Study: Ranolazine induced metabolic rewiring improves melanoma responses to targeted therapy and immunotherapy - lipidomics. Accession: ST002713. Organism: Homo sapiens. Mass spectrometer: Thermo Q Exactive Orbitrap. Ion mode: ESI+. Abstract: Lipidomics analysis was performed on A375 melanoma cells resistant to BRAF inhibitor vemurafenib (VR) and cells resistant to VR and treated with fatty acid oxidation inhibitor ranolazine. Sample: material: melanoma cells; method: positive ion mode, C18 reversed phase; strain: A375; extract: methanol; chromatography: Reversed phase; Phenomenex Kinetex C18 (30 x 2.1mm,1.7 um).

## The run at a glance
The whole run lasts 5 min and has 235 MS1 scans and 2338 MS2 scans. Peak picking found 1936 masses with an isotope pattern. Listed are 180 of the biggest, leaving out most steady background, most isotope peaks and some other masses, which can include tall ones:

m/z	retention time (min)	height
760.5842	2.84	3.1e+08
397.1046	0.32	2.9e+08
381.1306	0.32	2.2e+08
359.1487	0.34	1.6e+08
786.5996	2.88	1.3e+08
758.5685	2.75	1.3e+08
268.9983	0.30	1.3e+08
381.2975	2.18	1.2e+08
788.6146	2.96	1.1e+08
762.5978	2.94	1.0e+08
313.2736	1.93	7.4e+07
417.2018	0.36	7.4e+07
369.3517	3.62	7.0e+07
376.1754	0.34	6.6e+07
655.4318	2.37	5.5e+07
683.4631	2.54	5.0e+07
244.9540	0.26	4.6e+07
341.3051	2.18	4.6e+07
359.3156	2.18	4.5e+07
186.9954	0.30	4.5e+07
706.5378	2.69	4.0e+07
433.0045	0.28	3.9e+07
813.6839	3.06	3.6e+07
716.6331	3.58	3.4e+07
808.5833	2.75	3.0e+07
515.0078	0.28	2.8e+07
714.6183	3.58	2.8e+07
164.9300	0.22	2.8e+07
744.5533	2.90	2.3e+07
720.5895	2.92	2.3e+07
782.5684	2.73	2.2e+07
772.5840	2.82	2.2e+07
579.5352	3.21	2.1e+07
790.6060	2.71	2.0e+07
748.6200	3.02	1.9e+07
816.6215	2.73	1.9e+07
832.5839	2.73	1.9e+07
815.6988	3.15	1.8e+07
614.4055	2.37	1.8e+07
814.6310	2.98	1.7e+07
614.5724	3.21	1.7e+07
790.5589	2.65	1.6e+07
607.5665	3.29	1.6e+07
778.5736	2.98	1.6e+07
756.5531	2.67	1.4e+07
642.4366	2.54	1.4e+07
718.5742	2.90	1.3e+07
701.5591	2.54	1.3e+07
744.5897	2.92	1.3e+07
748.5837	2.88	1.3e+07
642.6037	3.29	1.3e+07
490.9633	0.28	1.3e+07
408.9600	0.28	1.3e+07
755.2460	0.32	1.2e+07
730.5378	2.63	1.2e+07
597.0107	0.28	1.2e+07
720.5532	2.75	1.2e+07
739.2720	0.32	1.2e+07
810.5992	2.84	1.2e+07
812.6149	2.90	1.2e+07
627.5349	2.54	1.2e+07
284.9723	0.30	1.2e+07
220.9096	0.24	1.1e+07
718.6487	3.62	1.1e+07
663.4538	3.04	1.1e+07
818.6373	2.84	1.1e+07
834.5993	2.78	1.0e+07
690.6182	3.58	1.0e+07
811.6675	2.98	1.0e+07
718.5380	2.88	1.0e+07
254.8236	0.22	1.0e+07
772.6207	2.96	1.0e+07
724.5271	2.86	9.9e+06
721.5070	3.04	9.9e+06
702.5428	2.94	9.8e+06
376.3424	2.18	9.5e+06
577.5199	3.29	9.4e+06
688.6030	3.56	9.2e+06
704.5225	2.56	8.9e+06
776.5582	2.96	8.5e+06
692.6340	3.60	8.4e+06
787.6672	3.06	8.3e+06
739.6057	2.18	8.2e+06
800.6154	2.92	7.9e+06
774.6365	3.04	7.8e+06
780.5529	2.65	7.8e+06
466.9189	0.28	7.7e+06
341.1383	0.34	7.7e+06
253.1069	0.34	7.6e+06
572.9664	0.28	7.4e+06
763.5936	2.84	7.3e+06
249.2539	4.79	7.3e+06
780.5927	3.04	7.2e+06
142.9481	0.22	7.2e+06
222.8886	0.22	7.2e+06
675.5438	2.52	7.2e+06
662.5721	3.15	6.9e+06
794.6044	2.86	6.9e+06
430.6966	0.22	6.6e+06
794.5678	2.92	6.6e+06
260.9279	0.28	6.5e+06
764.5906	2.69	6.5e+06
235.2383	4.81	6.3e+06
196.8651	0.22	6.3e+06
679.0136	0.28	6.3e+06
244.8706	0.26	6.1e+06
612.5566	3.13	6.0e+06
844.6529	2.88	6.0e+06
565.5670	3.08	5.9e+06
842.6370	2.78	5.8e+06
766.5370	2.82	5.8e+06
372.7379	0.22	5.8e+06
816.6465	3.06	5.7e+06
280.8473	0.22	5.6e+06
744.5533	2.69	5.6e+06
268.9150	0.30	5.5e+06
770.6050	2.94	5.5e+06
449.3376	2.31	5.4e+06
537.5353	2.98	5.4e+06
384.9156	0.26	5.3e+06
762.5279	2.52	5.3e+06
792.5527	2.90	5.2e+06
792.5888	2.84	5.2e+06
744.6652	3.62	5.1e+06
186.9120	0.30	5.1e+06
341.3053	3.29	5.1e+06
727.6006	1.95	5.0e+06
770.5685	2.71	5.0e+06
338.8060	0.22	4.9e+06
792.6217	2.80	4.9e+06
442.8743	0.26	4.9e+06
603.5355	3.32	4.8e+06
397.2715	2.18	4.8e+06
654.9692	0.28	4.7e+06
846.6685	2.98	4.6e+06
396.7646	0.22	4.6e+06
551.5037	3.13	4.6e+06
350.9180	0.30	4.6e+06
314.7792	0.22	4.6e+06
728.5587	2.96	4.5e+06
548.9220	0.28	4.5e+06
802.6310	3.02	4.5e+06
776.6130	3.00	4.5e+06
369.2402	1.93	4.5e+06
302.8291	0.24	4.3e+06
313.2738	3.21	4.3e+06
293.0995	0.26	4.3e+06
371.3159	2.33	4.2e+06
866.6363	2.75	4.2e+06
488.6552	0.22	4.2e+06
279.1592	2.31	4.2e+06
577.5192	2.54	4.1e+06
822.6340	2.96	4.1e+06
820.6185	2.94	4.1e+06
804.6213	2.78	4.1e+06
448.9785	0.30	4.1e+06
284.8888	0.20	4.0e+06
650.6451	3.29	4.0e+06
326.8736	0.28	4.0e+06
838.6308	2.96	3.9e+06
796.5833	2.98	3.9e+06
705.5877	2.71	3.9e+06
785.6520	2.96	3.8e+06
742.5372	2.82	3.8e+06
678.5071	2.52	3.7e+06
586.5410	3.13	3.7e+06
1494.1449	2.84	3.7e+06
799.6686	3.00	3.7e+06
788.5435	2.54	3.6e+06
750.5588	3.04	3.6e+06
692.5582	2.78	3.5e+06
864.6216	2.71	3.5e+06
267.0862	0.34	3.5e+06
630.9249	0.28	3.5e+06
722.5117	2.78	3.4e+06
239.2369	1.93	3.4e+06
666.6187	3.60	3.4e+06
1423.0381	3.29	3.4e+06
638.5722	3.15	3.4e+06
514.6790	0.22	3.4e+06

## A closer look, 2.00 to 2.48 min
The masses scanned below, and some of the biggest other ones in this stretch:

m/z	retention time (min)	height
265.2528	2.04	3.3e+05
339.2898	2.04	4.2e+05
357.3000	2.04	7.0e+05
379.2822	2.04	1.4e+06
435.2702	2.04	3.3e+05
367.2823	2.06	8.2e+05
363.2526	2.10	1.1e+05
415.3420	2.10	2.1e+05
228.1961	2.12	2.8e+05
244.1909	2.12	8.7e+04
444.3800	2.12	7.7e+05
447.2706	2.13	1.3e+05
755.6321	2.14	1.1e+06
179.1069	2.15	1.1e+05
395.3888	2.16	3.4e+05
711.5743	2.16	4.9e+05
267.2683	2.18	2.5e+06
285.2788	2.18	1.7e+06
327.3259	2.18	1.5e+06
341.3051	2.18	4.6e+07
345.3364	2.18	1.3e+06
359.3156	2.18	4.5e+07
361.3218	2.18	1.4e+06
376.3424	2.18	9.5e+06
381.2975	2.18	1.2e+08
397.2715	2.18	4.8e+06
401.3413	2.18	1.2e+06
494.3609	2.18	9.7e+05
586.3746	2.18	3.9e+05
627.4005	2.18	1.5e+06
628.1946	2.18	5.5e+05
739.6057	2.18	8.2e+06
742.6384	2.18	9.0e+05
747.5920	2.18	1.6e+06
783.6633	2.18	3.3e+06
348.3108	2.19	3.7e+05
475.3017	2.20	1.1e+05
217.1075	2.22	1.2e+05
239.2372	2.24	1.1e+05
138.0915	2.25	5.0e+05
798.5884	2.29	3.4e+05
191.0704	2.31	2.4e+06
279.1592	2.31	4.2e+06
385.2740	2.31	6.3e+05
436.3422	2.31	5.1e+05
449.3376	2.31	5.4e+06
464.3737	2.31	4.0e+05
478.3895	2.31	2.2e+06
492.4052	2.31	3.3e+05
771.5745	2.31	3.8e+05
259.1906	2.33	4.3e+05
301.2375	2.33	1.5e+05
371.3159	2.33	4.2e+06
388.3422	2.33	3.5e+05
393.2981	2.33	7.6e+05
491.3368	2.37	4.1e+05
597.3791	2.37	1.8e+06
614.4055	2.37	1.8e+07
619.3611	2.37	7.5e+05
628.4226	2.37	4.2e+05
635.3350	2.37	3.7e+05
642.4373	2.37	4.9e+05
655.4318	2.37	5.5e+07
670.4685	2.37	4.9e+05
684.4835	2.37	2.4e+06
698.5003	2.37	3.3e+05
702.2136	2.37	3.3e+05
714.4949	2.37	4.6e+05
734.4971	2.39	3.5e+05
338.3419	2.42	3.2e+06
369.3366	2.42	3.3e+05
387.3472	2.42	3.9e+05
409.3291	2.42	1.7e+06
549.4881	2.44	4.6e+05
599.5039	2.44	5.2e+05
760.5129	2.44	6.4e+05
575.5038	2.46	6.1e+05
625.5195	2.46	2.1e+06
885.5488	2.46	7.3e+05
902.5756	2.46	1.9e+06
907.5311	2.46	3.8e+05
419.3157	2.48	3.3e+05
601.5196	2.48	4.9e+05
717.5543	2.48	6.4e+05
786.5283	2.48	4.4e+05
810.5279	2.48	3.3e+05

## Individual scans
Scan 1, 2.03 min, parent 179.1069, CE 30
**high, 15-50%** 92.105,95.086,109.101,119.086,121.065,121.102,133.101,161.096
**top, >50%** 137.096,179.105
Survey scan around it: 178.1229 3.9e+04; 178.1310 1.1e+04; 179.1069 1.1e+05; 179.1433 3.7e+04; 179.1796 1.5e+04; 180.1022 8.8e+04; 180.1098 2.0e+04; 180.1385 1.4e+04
Neutral losses: C2H2O to 137.096, CH2O2 to 133.101, C2H4O2 to 119.086. Low-mass fragments fit 121.102 C9H13+, 119.086 C9H11+, 109.101 C8H13+, 95.086 C7H11+.

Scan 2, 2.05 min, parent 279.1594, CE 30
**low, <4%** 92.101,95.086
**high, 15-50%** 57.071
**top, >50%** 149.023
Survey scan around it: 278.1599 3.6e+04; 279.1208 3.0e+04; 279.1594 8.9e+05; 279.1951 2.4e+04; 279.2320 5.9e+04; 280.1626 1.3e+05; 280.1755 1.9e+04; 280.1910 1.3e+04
Ion C16H23O4+, likely [M+H]+ of C16H22O4; structure open.
Peak formulas, by exact mass:
- m/z 57.071 C4H9+
- m/z 149.023 C8H5O3+ (C8H18O lost)

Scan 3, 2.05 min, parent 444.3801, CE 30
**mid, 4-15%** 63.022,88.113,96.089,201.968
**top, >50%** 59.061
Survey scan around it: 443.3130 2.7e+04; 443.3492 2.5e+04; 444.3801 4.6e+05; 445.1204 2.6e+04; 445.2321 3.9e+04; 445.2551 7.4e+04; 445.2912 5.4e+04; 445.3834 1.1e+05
Candidate ion formulas, none certain: C24H50N3O4+, score 0.65. Top candidate: [M+H]+ of C24H49N3O4. If C24H50N3O4+: fragment formulas: 88.113 C5H14N+, 59.061 C2H7N2+.

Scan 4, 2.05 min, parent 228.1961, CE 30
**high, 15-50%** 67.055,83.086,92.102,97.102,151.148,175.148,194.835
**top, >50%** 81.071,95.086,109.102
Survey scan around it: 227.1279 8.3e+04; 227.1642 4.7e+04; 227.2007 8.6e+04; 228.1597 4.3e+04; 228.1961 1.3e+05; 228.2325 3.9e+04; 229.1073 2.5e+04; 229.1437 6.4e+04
Ion formula C13H26NO2+; adduct and structure open.
Peak formulas, by exact mass:
- m/z 67.055 C5H7+ (C8H19NO2 lost)
- m/z 81.071 C6H9+ (C7H17NO2 lost)
- m/z 83.086 C6H11+ (C7H15NO2 lost)
- m/z 95.086 C7H11+ (C6H15NO2 lost)
- m/z 97.102 C7H13+ (C6H13NO2 lost)
- m/z 109.102 C8H13+ (C5H13NO2 lost)
- m/z 151.148 C11H19+ (C2H7NO2 lost)
- m/z 175.148 C13H19+ (2 H2O + NH3 lost)

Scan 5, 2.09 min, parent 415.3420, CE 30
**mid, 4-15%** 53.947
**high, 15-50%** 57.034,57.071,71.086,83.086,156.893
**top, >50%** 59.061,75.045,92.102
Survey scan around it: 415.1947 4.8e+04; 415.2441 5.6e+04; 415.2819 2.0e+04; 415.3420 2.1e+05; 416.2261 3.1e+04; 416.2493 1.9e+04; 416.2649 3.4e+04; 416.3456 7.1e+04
Ion C24H47O5+, likely [M+H]+ of C24H46O5; structure open.
Peak formulas, by exact mass:
- m/z 57.034 C3H5O+
- m/z 57.071 C4H9+
- m/z 71.086 C5H11+
- m/z 75.045 C3H7O2+
- m/z 83.086 C6H11+

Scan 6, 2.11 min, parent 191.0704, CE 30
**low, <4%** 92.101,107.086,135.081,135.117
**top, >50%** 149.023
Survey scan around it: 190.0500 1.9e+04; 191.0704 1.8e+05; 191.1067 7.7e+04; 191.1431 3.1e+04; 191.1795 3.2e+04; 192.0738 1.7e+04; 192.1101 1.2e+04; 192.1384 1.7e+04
Ion formula C11H11O3+; adduct and structure open. This scan alone may not settle the call.
Candidates for C11H12O4 [M+H-H2O]+, with the chance of each:
- 2-propoxycarbonylbenzoic acid, CCCOC(=O)c1ccccc1C(=O)O: 0.19
- not listed: 0.81
Peak formulas, by exact mass:
- m/z 149.023 C8H5O3+ (C3H6 lost)

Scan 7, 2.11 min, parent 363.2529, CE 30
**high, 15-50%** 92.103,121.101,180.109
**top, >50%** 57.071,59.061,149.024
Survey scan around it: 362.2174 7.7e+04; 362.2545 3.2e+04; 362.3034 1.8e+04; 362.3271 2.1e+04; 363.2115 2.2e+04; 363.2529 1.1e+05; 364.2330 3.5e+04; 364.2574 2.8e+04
[M+H]+ of C22H34O4; a weak lead is Diheptyl phthalate, CCCCCCCOC(=O)c1ccccc1C(=O)OCCCCCCC or something close to it. Class: Benzene and substituted derivatives.
Peak formulas, by exact mass:
- m/z 57.071 C4H9+
- m/z 121.101 C9H13+
- m/z 149.024 C8H5O3+

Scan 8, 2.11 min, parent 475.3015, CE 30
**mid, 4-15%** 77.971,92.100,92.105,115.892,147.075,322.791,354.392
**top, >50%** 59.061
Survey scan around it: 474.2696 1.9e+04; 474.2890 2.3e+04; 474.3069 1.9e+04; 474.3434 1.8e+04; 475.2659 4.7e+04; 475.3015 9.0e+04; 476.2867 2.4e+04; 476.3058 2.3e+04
Candidate ion formulas, none certain: C23H43N2O8+, score 0.11. Low-mass fragments fit 59.061 C2H7N2+. The spectrum may be mixed.

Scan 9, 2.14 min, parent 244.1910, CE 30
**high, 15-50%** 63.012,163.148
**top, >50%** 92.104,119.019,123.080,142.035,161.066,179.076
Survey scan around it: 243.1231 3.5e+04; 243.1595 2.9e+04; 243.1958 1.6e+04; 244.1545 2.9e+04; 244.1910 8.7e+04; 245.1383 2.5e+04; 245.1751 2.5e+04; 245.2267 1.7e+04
Best ion formula, uncertain: C13H26NO3+. This scan alone may not settle the call. Much of the strong signal is not assigned to this ion.

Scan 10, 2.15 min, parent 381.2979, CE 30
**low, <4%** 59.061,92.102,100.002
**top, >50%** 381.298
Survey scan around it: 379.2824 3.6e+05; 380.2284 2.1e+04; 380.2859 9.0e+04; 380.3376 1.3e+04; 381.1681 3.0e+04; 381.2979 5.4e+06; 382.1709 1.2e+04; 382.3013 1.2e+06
Ion formula C21H42NaO4+; adduct and structure open. Another ion of the same compound would help confirm this.

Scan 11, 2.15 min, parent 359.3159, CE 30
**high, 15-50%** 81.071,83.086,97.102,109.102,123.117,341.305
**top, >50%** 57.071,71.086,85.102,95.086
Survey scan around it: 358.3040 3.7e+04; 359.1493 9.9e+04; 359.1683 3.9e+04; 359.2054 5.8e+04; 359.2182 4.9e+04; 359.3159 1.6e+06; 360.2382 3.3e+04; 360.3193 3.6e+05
Comes out with scan 10, and the two masses fit one molecule, C21H42O4, as [M+Na]+ there and [M+H]+ here. [M+H]+ of MG 18:0, C21H42O4; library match, given at the level the spectrum supports.
Peak formulas, by exact mass:
- m/z 57.071 C4H9+
- m/z 71.086 C5H11+
- m/z 81.071 C6H9+
- m/z 83.086 C6H11+
- m/z 85.102 C6H13+
- m/z 95.086 C7H11+
- m/z 97.102 C7H13+
- m/z 109.102 C8H13+
- m/z 123.117 C9H15+

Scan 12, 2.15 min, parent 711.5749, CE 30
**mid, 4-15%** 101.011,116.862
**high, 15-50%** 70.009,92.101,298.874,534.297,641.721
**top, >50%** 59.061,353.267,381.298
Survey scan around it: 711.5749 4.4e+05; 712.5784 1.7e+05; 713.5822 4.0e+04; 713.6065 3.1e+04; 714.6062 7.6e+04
Best ion formula, uncertain: C40H80NaO8+. Another ion of the same compound would help confirm this. Much of the strong signal is not assigned to this ion.

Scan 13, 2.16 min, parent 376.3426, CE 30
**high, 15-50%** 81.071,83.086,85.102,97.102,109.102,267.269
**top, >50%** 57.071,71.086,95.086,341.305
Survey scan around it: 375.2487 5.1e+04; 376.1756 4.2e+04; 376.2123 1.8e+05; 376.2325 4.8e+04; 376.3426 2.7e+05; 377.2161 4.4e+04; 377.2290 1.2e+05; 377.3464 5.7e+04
Elutes with scan 11, and the two masses fit one molecule, C21H42O4, as [M+H]+ there and [M+NH4]+ here. A weak lead: MG 18:0, C21H42O4, [M+NH4]+. The spectrum may be mixed.
Peak formulas, by exact mass:
- m/z 57.071 C4H9+
- m/z 71.086 C5H11+
- m/z 81.071 C6H9+
- m/z 83.086 C6H11+
- m/z 85.102 C6H13+
- m/z 95.086 C7H11+
- m/z 97.102 C7H13+
- m/z 109.102 C8H13+
- m/z 267.269 C18H35O+

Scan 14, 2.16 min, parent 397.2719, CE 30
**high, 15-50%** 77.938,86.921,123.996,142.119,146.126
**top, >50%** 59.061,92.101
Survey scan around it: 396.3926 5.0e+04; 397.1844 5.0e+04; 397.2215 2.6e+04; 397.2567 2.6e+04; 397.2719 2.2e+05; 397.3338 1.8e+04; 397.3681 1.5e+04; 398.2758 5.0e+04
Appears at about the same time as scan 11, and together they fit one molecule, C21H42O4, as [M+H]+ there and [M+K]+ here. That would make the ion C21H42KO4+.

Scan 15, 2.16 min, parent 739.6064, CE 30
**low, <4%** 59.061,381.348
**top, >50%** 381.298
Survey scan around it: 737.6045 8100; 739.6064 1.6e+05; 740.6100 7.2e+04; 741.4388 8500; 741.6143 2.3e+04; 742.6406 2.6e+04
Appears at about the same time as scan 11, and together they fit one molecule, C21H42O4, as [M+H]+ there and [2M+Na]+ here. So this ion is probably C42H84NaO8+.

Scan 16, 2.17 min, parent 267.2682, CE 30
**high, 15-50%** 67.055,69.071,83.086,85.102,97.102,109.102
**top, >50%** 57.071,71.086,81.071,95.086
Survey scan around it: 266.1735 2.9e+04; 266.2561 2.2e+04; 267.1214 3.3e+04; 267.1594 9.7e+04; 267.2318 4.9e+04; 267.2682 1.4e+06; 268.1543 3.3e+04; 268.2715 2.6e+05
Ion formula C18H35O+; adduct and structure open.
Peak formulas, by exact mass:
- m/z 57.071 C4H9+
- m/z 67.055 C5H7+
- m/z 69.071 C5H9+ (C13H26O lost)
- m/z 71.086 C5H11+ (C13H24O lost)
- m/z 81.071 C6H9+ (C12H26O lost)
- m/z 83.086 C6H11+ (C12H24O lost)
- m/z 85.102 C6H13+ (C12H22O lost)
- m/z 95.086 C7H11+ (C11H24O lost)
- m/z 97.102 C7H13+ (C11H22O lost)
- m/z 109.102 C8H13+ (C10H22O lost)

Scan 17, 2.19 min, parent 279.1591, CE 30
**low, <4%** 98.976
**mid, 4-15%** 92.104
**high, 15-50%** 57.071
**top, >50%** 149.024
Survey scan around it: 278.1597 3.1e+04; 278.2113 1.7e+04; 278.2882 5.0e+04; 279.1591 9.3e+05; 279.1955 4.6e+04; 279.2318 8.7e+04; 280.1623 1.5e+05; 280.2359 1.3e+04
[M+H]+ of C16H22O4; a weak lead is Diisobutyl phthalate, CC(C)COC(=O)c1ccccc1C(=O)OCC(C)C or something close to it.
Peak formulas, by exact mass:
- m/z 57.071 C4H9+
- m/z 149.024 C8H5O3+ (C8H18O lost)

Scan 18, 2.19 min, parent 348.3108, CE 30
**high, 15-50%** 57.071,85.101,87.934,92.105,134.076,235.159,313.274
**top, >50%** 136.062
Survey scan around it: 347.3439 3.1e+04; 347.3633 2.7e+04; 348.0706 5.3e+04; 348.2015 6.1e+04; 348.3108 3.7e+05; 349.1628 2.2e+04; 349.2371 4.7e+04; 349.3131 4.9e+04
Best ion formula, uncertain: C19H42NO4+.
Peak formulas, by exact mass:
- m/z 57.071 C4H9+
- m/z 85.101 C6H13+

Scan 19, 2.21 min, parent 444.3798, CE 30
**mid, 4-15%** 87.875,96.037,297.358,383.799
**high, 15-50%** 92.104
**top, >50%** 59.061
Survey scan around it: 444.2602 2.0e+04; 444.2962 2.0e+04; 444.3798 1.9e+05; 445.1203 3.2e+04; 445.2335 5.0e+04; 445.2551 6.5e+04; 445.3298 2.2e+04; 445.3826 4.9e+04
Candidate ion formulas, none certain: C24H50N3O4+, score 0.19. Low-mass fragments fit 59.061 C2H7N2+.

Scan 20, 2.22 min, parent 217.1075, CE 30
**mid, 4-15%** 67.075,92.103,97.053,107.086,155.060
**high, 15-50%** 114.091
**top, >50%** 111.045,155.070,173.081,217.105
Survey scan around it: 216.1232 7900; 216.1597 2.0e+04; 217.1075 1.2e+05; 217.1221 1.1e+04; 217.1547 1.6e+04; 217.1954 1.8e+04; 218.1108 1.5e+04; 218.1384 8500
Low-mass fragments fit 111.045 C6H7O2+, 107.086 C8H11+.

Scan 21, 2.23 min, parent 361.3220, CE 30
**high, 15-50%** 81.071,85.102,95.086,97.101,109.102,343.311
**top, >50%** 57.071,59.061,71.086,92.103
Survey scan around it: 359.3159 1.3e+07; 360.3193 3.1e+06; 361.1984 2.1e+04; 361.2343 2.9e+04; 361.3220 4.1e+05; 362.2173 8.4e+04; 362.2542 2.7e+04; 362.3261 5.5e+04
Probably MG 18:0, C21H42O4, as [M+H]+. What was isolated is the M+2 isotope of that ion.

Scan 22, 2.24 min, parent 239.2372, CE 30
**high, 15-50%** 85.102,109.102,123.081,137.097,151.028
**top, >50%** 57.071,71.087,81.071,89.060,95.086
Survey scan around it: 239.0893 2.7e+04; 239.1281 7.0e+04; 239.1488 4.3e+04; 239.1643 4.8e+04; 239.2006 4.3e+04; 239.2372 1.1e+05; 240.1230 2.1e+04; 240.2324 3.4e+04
Ion formula C16H31O+; adduct and structure open. Class: Fatty Acyls. The spectrum may be mixed.
Candidates for C16H32O2 [M+H-H2O]+, with the chance of each:
- Palmitic acid, CCCCCCCCCCCCCCCC(=O)O: 0.12
- Ethyl myristate, CCCCCCCCCCCCCC(=O)OCC: 0.08
- Tetradecyl acetate, CCCCCCCCCCCCCCOC(C)=O: 0.05
- decyl hexanoate, CCCCCCCCCCOC(=O)CCCCC: 0.04
- not listed: 0.71
Peak formulas, by exact mass:
- m/z 57.071 C4H9+ (C12H22O lost)
- m/z 71.087 C5H11+ (C11H20O lost)
- m/z 81.071 C6H9+ (C10H22O lost)
- m/z 85.102 C6H13+ (C10H18O lost)
- m/z 95.086 C7H11+ (C9H20O lost)
- m/z 109.102 C8H13+ (C8H18O lost)

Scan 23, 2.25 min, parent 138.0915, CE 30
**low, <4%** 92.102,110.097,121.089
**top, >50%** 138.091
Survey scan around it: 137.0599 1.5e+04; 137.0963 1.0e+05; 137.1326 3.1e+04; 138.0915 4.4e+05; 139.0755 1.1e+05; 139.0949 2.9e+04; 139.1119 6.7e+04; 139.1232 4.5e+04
Ion C8H12NO+, likely [M+H]+ of C8H11NO; structure open.
Candidates for C8H11NO [M+H]+, with the chance of each:
- 1,2,3a,4,5,6-hexahydroindol-3-one, O=C1CNC2=CCCCC12: 0.12
- not listed: 0.88
Peak formulas, by exact mass:
- m/z 110.097 C7H12N+ (CO lost)
- m/z 121.089 C8H11N+•
- m/z 138.091 C8H12NO+ (precursor)

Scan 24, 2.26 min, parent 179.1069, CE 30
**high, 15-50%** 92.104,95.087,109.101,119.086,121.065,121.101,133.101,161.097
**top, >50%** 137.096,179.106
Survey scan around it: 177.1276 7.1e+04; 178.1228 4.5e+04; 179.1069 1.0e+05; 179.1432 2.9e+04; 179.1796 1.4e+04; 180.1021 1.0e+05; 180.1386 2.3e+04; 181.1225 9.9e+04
Neutral losses: H2O to 161.097, C2H2O to 137.096, CH2O2 to 133.101, C2H4O2 to 119.086. Low-mass fragments fit 133.101 C10H13+, 121.101 C9H13+, 121.065 C8H9O+, 119.086 C9H11+, 109.101 C8H13+, 95.087 C7H11+.

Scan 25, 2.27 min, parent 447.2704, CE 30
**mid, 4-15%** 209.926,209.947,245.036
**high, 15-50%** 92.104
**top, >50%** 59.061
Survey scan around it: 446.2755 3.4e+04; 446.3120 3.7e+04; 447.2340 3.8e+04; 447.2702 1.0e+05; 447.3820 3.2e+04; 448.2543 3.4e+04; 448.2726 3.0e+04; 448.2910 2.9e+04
Candidate ion formulas, none certain: C21H39N2O8+, score 0.21. Low-mass fragments fit 59.061 C2H7N2+. The spectrum may be mixed.

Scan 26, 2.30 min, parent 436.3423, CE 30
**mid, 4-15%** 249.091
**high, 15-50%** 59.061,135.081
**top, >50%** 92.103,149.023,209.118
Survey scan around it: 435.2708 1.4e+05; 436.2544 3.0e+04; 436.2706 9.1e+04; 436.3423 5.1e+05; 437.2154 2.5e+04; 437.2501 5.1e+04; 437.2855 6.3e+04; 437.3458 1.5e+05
Ion formula C26H46NO4+; adduct and structure open.
Candidates for C26H42O4 [M+NH4]+, with the chance of each:
- bis(3,5,5-trimethylhexyl) benzene-1,4-dicarboxylate, CC(CCOC(=O)c1ccc(C(=O)OCCC(C)CC(C)(C)C)cc1)CC(C)(C)C: 0.04
- bis(2-ethylheptyl) benzene-1,2-dicarboxylate, CCCCCC(CC)COC(=O)c1ccccc1C(=O)OCC(CC)CCCCC: 0.04
- Octyl decyl phthalate, CCCCCCCCCCOC(=O)c1ccccc1C(=O)OCCCCCCCC: 0.03
- not listed: 0.89
Peak formulas, by exact mass:
- m/z 135.081 C9H11O+
- m/z 149.023 C8H5O3+
- m/z 209.118 C12H17O3+

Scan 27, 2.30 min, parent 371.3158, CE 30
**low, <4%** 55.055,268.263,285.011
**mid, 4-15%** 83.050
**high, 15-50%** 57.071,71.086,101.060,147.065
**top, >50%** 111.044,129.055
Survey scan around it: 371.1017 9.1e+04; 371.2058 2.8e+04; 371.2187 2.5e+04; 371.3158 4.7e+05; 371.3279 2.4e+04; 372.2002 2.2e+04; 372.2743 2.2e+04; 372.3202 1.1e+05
Neutral formula C22H42O4 ([M+H]+); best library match Di(2-ethylhexyl) adipate, SMILES CCCCC(CC)COC(=O)CCCCC(=O)OCC(CC)CCCC.
Peak formulas, by exact mass:
- m/z 55.055 C4H7+
- m/z 57.071 C4H9+ (piece *CCCC)
- m/z 71.086 C5H11+
- m/z 83.050 C5H7O+
- m/z 101.060 C5H9O2+
- m/z 111.044 C6H7O2+
- m/z 129.055 C6H9O3+
- m/z 147.065 C6H11O4+

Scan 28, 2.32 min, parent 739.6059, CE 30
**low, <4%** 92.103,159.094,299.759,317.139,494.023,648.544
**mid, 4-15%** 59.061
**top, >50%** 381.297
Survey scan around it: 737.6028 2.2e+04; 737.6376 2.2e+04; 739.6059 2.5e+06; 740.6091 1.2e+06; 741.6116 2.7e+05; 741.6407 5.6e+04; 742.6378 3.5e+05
Appears at about the same time as scan 11, and together they fit one molecule, C21H42O4, as [M+H]+ there and [2M+Na]+ here. So this ion is probably C42H84NaO8+.

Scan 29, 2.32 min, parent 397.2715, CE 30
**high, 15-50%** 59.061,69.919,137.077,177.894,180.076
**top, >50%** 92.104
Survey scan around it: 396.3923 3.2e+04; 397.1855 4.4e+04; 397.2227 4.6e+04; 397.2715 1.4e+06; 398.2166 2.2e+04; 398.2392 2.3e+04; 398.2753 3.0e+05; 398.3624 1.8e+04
Elutes with scan 11, and together they fit one molecule, C21H42O4, as [M+H]+ there and [M+K]+ here. The ion is then C21H42KO4+.

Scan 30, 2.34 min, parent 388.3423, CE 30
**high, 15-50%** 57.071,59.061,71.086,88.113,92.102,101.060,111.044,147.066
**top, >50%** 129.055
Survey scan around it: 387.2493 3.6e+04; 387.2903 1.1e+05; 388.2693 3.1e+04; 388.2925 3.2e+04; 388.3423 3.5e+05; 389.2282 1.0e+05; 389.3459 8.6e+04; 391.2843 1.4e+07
Comes out with scan 27, and together they fit one molecule, C22H42O4, as [M+H]+ there and [M+NH4]+ here. That would make the ion C22H46NO4+.
Peak formulas, by exact mass:
- m/z 57.071 C4H9+
- m/z 71.086 C5H11+
- m/z 101.060 C5H9O2+
- m/z 111.044 C6H7O2+
- m/z 129.055 C6H9O3+
- m/z 147.066 C6H11O4+

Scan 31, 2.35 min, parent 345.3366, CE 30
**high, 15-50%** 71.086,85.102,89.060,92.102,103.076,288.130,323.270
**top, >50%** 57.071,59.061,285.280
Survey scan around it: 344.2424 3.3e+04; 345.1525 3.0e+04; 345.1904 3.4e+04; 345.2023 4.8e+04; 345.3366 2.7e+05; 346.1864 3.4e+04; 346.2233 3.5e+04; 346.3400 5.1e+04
Best ion formula, uncertain: C21H45O3+.
Peak formulas, by exact mass:
- m/z 57.071 C4H9+
- m/z 71.086 C5H11+
- m/z 85.102 C6H13+
- m/z 103.076 C5H11O2+
- m/z 285.280 C18H37O2+ (C3H8O lost)

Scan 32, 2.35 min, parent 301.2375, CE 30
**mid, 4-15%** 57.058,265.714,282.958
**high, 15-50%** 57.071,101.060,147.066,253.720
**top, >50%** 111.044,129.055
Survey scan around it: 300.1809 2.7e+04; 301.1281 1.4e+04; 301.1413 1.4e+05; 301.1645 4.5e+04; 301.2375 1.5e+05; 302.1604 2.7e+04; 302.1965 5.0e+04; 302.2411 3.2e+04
Ion C17H33O4+, likely [M+H]+ of C17H32O4; structure open. Class: Fatty Acyls.
Candidates for C17H32O4 [M+H]+, with the chance of each:
- 6-O-octan-2-yl 1-O-propyl hexanedioate, CCCCCCC(C)OC(=O)CCCCC(=O)OCCC: 0.09
- 6-O-(2-ethylhexyl) 1-O-propyl hexanedioate, CCCCC(CC)COC(=O)CCCCC(=O)OCCC: 0.08
- 6-O-octyl 1-O-propyl hexanedioate, CCCCCCCCOC(=O)CCCCC(=O)OCCC: 0.05
- not listed: 0.78
Peak formulas, by exact mass:
- m/z 57.071 C4H9+
- m/z 101.060 C5H9O2+
- m/z 111.044 C6H7O2+
- m/z 129.055 C6H9O3+ (C11H24O lost)
- m/z 147.066 C6H11O4+ (C11H22 lost)

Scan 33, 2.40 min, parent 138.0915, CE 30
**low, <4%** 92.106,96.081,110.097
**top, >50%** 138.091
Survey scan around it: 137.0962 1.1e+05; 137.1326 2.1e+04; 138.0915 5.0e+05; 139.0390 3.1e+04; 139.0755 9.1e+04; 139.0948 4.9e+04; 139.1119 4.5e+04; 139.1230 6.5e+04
Ion formula C8H12NO+; adduct and structure open. This scan alone may not settle the call.
Peak formulas, by exact mass:
- m/z 96.081 C6H10N+ (C2H2O lost)
- m/z 110.097 C7H12N+ (CO lost)
- m/z 138.091 C8H12NO+ (precursor)

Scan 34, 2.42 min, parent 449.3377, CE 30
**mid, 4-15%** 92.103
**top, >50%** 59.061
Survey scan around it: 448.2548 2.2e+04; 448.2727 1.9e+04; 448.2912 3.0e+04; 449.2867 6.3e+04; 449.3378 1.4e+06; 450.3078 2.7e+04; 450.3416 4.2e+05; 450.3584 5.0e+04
Best ion formula, uncertain: C26H45N2O4+.
Peak formulas, by exact mass:
- m/z 59.061 C2H7N2+

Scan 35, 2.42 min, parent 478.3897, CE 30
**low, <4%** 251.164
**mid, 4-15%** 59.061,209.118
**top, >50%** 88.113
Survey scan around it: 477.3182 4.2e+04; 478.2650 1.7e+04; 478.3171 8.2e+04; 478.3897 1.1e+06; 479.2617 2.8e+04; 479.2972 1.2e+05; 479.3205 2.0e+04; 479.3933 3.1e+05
Best ion formula, uncertain: C29H52NO4+.
Peak formulas, by exact mass:
- m/z 88.113 C5H14N+
- m/z 209.118 C12H17O3+

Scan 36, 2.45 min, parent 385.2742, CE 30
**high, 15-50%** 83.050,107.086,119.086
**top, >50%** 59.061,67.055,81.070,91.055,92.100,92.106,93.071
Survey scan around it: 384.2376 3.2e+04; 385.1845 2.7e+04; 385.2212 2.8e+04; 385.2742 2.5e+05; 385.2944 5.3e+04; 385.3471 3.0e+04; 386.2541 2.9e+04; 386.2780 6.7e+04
Ion formula C25H37O3+; adduct and structure open. This scan alone may not settle the call.
Peak formulas, by exact mass:
- m/z 67.055 C5H7+
- m/z 81.070 C6H9+
- m/z 83.050 C5H7O+
- m/z 91.055 C7H7+
- m/z 93.071 C7H9+
- m/z 107.086 C8H11+
- m/z 119.086 C9H11+

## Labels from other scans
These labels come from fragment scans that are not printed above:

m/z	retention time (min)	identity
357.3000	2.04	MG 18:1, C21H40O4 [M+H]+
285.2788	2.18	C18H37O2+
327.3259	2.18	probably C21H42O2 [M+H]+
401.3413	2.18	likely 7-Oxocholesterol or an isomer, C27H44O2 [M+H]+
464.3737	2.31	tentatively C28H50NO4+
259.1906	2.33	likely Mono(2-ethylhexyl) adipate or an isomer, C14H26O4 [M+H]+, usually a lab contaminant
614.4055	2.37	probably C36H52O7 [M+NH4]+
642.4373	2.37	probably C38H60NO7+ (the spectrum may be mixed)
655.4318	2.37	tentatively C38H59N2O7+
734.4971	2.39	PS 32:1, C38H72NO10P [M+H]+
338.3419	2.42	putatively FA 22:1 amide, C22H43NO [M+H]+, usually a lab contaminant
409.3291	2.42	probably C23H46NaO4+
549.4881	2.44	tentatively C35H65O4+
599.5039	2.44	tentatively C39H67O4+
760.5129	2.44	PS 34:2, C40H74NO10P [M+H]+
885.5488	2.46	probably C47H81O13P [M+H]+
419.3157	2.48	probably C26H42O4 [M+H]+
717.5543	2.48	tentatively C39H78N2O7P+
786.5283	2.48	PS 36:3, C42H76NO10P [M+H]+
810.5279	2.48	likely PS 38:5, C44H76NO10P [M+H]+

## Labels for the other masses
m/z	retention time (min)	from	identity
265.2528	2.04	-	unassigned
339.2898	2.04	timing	probably [M+H-H2O]+ of the molecule that gives 357.3000 (MG 18:1)
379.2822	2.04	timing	probably [M+Na]+ of the molecule that gives 357.3000 (MG 18:1)
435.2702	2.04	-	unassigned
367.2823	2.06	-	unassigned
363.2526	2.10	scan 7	tentatively Diheptyl phthalate or an isomer, C22H34O4 [M+H]+, usually a lab contaminant
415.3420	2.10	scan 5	probably C24H46O5 [M+H]+
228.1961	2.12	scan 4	C13H26NO2+
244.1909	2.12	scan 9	tentatively C13H26NO3+ (the spectrum may be mixed)
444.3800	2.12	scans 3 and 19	unassigned
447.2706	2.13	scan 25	unassigned
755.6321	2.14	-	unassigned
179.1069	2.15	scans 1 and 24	unassigned
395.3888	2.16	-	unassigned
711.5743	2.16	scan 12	tentatively C40H80NaO8+ (the spectrum may be mixed)
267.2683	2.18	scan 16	C18H35O+
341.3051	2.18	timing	probably [M+H-H2O]+ of the molecule that gives 359.3156 (putatively MG 18:0)
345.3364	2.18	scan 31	tentatively C21H45O3+
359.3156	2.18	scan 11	putatively MG 18:0, C21H42O4 [M+H]+
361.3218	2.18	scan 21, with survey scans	probably an isotope peak of 359.3156
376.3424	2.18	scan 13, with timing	probably [M+NH4]+ of the molecule that gives 359.3156 (putatively MG 18:0)
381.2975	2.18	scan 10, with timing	probably [M+Na]+ of the molecule that gives 359.3156 (putatively MG 18:0)
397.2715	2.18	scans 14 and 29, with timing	probably [M+K]+ of the molecule that gives 359.3156 (putatively MG 18:0)
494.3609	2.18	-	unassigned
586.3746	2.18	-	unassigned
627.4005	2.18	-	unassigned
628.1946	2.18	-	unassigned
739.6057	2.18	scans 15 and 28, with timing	probably [2M+Na]+ of the molecule that gives 359.3156 (putatively MG 18:0)
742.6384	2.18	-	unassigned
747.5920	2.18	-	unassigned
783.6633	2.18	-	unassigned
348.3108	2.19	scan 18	tentatively C19H42NO4+
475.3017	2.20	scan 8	unassigned
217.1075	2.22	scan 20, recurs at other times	unassigned (perhaps background, or a peak's tail)
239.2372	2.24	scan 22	C16H31O+ (the spectrum may be mixed)
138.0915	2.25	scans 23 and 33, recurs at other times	probably C8H11NO [M+H]+ (perhaps background, or a peak's tail)
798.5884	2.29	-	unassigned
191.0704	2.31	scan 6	probably C11H11O3+
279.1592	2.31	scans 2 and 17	tentatively Diisobutyl phthalate or an isomer, C16H22O4 [M+H]+, usually a lab contaminant
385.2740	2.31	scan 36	probably C25H37O3+
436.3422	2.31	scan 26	C26H46NO4+
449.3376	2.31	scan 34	tentatively C26H45N2O4+
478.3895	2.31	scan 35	tentatively C29H52NO4+
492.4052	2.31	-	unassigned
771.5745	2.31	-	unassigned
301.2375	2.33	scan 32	probably C17H32O4 [M+H]+
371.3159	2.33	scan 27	putatively Di(2-ethylhexyl) adipate, C22H42O4 [M+H]+, usually a lab contaminant
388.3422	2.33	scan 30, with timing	probably [M+NH4]+ of the molecule that gives 371.3159 (putatively Di(2-ethylhexyl) adipate), usually a lab contaminant
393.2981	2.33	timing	probably [M+Na]+ of the molecule that gives 371.3159 (putatively Di(2-ethylhexyl) adipate), usually a lab contaminant
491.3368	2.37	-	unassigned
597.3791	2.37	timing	probably [M+H]+ of the molecule that gives 614.4055 (C36H52O7)
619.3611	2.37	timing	probably [M+Na]+ of the molecule that gives 614.4055 (C36H52O7)
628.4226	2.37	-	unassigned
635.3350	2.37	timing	probably [M+K]+ of the molecule that gives 614.4055 (C36H52O7)
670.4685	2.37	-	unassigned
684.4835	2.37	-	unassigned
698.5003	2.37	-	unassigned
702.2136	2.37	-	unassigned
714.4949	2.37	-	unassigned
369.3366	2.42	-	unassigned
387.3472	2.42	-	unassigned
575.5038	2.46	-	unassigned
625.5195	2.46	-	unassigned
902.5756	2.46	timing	probably [M+NH4]+ of the molecule that gives 885.5488 (C47H81O13P)
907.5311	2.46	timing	probably [M+Na]+ of the molecule that gives 885.5488 (C47H81O13P)
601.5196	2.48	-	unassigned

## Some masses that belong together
- At 2.04 min, 3 masses probably come from one molecule, MG 18:1 (C21H40O4): 357.3000 [M+H]+, 379.2822 [M+Na]+ and 339.2898 [M+H-H2O]+.
- At 2.18 min, 6 masses probably come from one molecule, putatively MG 18:0 (C21H42O4): 359.3156 [M+H]+, 381.2975 [M+Na]+, 376.3424 [M+NH4]+, 397.2715 [M+K]+, 341.3051 [M+H-H2O]+ and 739.6057 [2M+Na]+.
- At 2.33 min, 3 masses probably come from one molecule, putatively Di(2-ethylhexyl) adipate (C22H42O4), usually a lab contaminant: 371.3159 [M+H]+, 393.2981 [M+Na]+ and 388.3422 [M+NH4]+.
- At 2.37 min, 4 masses probably come from one molecule, C36H52O7: 614.4055 [M+NH4]+, 597.3791 [M+H]+, 619.3611 [M+Na]+ and 635.3350 [M+K]+.
- At 2.46 min, 3 masses probably come from one molecule, C47H81O13P: 885.5488 [M+H]+, 907.5311 [M+Na]+ and 902.5756 [M+NH4]+.